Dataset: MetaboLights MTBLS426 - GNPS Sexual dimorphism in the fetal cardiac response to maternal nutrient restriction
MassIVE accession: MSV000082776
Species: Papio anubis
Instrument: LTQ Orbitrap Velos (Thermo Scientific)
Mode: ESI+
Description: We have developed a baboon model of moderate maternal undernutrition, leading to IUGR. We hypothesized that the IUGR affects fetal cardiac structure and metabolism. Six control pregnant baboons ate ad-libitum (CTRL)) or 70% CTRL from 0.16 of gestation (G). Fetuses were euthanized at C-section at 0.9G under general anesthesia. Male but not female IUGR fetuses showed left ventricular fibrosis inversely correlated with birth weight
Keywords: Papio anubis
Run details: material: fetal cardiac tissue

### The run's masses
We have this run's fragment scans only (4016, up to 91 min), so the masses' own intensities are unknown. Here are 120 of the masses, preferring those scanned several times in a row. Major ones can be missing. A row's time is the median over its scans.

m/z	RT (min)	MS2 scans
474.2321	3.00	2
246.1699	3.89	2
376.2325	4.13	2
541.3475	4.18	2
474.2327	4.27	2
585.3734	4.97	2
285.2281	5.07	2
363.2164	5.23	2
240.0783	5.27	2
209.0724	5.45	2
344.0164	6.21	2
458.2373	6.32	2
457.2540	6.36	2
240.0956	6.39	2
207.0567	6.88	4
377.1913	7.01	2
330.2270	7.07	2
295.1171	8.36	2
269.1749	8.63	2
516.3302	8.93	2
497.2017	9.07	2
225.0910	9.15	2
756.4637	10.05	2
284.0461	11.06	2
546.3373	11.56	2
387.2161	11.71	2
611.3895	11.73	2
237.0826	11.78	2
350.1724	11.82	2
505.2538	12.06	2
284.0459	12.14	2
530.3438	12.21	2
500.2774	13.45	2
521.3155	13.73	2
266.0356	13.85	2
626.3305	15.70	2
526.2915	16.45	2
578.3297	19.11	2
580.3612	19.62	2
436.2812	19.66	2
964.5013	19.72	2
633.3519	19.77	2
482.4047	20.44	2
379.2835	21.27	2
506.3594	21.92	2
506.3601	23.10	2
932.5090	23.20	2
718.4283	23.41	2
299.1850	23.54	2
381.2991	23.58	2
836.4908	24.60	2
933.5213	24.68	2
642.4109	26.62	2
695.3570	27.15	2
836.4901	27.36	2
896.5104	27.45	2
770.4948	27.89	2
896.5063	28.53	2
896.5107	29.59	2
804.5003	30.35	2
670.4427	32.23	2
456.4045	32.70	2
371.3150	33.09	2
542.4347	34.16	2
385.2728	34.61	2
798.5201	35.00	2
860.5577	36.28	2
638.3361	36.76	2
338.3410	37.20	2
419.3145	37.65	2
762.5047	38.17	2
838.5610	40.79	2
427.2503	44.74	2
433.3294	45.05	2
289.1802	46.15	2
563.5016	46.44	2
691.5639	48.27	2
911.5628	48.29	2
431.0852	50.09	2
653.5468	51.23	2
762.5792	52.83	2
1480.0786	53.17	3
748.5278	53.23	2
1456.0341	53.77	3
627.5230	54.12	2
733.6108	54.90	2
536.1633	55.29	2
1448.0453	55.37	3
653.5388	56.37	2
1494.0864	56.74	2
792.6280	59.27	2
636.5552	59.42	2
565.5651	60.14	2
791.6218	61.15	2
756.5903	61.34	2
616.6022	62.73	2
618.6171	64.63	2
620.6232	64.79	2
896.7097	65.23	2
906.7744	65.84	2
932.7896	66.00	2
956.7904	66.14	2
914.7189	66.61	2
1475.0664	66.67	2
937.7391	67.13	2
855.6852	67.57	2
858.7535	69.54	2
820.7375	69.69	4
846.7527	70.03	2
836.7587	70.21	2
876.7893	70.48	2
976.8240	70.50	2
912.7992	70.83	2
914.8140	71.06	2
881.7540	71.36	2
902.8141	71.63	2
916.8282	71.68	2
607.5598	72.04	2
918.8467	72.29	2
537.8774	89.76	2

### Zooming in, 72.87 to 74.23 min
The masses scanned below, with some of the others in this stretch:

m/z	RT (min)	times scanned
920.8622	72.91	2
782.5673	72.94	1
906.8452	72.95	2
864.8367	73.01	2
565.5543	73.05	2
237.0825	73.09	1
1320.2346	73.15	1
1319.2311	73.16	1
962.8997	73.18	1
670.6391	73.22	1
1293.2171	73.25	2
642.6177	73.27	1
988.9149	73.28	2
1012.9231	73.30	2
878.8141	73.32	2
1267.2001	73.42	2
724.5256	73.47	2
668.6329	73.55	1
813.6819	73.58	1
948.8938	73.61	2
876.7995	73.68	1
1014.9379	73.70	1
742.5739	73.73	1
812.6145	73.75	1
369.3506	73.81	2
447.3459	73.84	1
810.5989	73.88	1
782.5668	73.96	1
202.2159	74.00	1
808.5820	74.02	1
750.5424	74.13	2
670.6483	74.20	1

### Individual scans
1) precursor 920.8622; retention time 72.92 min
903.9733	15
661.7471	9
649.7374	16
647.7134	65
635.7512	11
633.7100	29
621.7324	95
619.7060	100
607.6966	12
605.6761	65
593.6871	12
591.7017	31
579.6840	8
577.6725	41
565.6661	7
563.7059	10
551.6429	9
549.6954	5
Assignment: Ion formula probably C58H114NO6+.

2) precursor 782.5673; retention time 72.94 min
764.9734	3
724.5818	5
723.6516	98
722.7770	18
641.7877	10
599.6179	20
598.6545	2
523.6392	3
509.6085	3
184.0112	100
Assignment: Ion formula probably C44H81NO8P+. Some main peaks are unassigned, so the spectrum may be mixed.

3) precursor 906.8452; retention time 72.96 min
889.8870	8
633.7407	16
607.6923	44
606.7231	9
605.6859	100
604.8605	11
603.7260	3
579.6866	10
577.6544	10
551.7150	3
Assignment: Ion formula probably C57H112NO6+. Confidence 0.74.

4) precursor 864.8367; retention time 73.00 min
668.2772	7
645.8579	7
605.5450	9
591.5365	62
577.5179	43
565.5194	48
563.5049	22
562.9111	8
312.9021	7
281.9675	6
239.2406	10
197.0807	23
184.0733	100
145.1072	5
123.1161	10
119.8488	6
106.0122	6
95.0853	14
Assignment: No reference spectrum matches. No confident formula. Low-mass fragments fit 123.1161 C9H15+, 95.0853 C7H11+.

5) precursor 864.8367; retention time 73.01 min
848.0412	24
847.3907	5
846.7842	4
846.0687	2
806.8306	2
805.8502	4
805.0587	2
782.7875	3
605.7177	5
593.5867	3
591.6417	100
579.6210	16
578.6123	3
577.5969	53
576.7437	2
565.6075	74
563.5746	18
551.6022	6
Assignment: Ion formula probably C55H110NO5+.

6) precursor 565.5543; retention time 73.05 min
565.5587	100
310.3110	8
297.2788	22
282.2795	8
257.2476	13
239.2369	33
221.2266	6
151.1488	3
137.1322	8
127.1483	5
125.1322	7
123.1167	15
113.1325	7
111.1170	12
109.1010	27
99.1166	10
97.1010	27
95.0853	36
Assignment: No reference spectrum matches. Ranked ion formulas (unconfirmed): C37H73O3+, score 0.68. Top candidate: [M+H]+ of C37H72O3. Assuming C37H73O3+: fragment formulas: 297.2788 C19H37O2+, 257.2476 C16H33O2+, 239.2369 C16H31O+, 221.2266 C16H29+, 151.1488 C11H19+, 137.1322 C10H17+, 127.1483 C9H19+, 125.1322 C9H17+, 123.1167 C9H15+, 113.1325 C8H17+, 111.1170 C8H15+, 109.1010 C8H13+, 99.1166 C7H15+, 97.1010 C7H13+, 95.0853 C7H11+.

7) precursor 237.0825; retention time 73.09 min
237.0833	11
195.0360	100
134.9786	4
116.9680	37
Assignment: Likely inorganic or metal-containing ion. Confidence 0.93.

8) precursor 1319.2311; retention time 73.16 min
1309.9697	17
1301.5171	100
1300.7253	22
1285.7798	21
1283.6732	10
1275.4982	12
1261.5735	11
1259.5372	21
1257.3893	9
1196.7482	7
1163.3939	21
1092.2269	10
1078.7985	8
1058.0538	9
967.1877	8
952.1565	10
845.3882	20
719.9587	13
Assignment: Ion formula probably C90H160NO4+. Another ion of the same compound would help confirm this. Some main peaks are unassigned, so the spectrum may be mixed.

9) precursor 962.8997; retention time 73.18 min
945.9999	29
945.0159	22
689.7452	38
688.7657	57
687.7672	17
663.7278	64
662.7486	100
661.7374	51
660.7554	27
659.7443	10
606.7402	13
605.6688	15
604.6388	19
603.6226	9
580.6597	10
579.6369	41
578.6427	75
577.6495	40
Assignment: Ion formula probably C61H118NO6+. What was isolated is the M+2 isotope of that ion.

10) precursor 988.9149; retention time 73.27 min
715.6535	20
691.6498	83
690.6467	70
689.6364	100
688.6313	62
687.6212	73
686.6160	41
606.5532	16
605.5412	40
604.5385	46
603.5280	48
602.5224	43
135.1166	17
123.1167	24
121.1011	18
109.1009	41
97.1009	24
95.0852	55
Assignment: Ion formula probably C63H120NO6+. What was isolated is the M+2 isotope of that ion.

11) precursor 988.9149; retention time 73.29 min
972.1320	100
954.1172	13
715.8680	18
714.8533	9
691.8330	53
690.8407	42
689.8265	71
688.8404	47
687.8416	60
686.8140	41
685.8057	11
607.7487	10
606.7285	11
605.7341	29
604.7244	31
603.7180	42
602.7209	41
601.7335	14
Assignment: Ion formula probably C63H120NO6+. What was isolated is the M+2 isotope of that ion.

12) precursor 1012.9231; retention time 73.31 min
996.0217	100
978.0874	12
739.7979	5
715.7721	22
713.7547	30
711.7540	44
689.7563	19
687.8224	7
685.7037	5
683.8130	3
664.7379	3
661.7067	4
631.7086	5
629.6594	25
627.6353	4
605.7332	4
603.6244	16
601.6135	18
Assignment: Ion formula probably C65H122NO6+.

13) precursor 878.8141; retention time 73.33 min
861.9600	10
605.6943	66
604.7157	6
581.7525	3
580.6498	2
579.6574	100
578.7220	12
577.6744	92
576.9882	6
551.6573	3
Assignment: Composition C55H108NO6+; not identified further. A better scan would help confirm this.

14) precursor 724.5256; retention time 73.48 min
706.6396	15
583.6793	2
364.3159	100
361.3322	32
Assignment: Composition C41H75NO7P+; not identified further. A better scan would help confirm this.

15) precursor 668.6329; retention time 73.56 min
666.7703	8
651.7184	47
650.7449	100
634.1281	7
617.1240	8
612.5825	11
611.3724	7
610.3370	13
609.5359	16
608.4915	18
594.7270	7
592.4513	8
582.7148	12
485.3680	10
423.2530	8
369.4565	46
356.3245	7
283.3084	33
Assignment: Ion formula probably C45H82NO2+.

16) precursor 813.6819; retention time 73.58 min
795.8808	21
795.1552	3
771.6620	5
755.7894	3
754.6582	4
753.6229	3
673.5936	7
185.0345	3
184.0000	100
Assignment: A weak lead: SM 42:2;O2, C47H93N2O6P, [M+H]+. A better scan would help confirm this. Confidence 0.65.
Peak formulas, by exact mass: 184.0000 = C3H7NO6P+; 771.6620 = C46H92O6P+

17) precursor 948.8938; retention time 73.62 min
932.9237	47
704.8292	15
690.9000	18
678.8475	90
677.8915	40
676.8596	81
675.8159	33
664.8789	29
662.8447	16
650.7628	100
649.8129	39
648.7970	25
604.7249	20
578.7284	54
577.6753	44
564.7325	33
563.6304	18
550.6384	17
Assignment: Ion formula probably C60H118NO6+.

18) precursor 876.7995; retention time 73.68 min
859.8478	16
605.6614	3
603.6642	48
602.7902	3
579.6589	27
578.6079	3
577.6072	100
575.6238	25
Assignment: Ion formula probably C55H106NO6+.

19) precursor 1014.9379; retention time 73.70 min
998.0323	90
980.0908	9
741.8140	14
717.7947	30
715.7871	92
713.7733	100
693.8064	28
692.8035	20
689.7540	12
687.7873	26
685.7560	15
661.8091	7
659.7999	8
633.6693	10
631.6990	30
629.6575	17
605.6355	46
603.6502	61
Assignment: Ion formula probably C65H124NO6+.

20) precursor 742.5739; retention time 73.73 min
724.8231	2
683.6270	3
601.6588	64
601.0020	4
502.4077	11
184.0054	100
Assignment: Ion formula probably C42H81NO7P+. Some main peaks are unassigned, so the spectrum may be mixed.

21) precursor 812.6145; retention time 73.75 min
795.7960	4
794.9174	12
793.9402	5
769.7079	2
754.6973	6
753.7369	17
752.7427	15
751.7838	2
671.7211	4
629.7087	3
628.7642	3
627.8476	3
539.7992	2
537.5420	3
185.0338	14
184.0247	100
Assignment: A weak lead: PC 38:3, C46H86NO8P, [M+H]+. Confidence 0.58.
Peak formulas, by exact mass: 184.0247 = C7H6NO5+

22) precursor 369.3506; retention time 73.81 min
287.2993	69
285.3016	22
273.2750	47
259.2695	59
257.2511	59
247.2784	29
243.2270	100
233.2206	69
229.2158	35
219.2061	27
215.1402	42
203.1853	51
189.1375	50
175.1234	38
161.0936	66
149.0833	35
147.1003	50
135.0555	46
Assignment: Composition C27H45+; not identified further. A better scan would help confirm this. Some main peaks are unassigned, so the spectrum may be mixed.

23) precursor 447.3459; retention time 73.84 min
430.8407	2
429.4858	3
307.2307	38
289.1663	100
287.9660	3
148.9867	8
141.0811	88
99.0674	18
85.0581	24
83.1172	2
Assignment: Ion formula probably C28H47O4+. A better scan would help confirm this. Some main peaks are unassigned, so the spectrum may be mixed.

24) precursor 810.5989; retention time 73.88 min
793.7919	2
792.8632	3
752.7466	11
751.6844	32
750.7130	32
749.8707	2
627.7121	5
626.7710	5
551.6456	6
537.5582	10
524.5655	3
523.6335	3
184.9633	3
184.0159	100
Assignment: Likely the lipid PC 38:4 (C46H84NO8P, [M+H]+). Confidence 0.71.
Peak formulas, by exact mass: 184.0159 = C7H7NO3P+; 537.5582 = C36H73O2+

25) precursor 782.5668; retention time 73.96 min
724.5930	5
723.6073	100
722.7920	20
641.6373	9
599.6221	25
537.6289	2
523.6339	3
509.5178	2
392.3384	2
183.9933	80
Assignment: Ion formula probably C44H81NO8P+.

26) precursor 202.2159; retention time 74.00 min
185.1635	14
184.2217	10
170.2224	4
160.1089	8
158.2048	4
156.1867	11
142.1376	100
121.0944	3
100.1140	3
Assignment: Composition C12H28NO+; not identified further. A better scan would help confirm this. Some main peaks are unassigned, so the spectrum may be mixed.

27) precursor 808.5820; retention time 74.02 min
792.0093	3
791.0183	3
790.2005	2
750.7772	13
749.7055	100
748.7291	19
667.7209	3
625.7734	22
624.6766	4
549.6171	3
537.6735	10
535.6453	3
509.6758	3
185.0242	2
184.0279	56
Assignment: Ion formula probably C46H83NO8P+. Some main peaks are unassigned, so the spectrum may be mixed.

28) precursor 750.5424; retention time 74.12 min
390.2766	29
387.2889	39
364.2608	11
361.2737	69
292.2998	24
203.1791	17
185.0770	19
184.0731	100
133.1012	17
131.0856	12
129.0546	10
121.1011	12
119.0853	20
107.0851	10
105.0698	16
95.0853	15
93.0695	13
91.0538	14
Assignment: Composition C43H77NO7P+; not identified further. Confidence 1.00. Class: Glycerophospholipids.
Peak formulas, by exact mass: 91.0538 = C7H7+; 93.0695 = C7H9+; 95.0853 = C7H11+; 105.0698 = C8H9+; 107.0851 = C8H11+; 119.0853 = C9H11+; 121.1011 = C9H13+; 129.0546 = C6H9O3+; 131.0856 = C10H11+; 133.1012 = C10H13+; 184.0731 = C5H15NO4P+; 203.1791 = C15H23+; 292.2998 = C20H38N+; 361.2737 = C23H37O3+; 364.2608 = C18H39NO4P+; 387.2889 = C25H39O3+

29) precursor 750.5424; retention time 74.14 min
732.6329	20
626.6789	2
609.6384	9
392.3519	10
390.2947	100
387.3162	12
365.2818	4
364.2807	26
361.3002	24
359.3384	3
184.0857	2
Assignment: Ion formula probably C43H77NO7P+.

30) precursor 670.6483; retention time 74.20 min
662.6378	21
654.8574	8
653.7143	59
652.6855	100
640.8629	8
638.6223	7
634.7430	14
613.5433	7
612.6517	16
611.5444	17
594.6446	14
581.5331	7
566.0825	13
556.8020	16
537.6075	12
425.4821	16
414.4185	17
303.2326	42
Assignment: Ion formula probably C45H84NO2+. A better scan would help confirm this.

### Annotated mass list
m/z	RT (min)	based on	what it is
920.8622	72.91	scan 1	tentatively C58H114NO6+
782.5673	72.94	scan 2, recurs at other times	tentatively C44H81NO8P+ (the spectrum may be mixed) (perhaps background, or a peak's tail)
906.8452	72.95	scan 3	tentatively C57H112NO6+
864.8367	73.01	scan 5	tentatively C55H110NO5+
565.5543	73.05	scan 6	unknown
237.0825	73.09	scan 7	probably an inorganic or metal-containing ion
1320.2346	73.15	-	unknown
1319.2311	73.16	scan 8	tentatively C90H160NO4+ (the spectrum may be mixed)
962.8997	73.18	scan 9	perhaps an isotope peak of C61H118NO6+
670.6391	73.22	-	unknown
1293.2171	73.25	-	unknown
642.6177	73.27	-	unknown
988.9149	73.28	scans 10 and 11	perhaps an isotope peak of C63H120NO6+
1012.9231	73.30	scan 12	tentatively C65H122NO6+
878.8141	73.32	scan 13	probably C55H108NO6+
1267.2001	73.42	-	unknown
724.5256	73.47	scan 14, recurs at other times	probably C41H75NO7P+ (perhaps background, or a peak's tail)
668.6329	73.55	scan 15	tentatively C45H82NO2+
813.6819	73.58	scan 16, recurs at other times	tentatively SM 42:2;O2, C47H93N2O6P [M+H]+ (perhaps background, or a peak's tail)
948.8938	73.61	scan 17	tentatively C60H118NO6+
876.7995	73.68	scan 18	tentatively C55H106NO6+
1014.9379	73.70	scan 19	tentatively C65H124NO6+
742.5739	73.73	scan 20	tentatively C42H81NO7P+ (the spectrum may be mixed)
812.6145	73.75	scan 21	tentatively PC 38:3, C46H86NO8P [M+H]+
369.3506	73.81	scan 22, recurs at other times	probably C27H45+ (the spectrum may be mixed) (perhaps background, or a peak's tail)
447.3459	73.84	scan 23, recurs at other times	tentatively C28H47O4+ (the spectrum may be mixed) (perhaps background, or a peak's tail)
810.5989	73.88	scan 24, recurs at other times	likely PC 38:4, C46H84NO8P [M+H]+ (perhaps background, or a peak's tail)
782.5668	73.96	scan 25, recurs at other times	tentatively C44H81NO8P+ (perhaps background, or a peak's tail)
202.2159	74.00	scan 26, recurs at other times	probably C12H28NO+ (the spectrum may be mixed) (perhaps background, or a peak's tail)
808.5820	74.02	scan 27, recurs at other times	tentatively C46H83NO8P+ (the spectrum may be mixed) (perhaps background, or a peak's tail)
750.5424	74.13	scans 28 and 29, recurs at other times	C43H77NO7P+ (perhaps background, or a peak's tail)
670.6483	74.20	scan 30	tentatively C45H84NO2+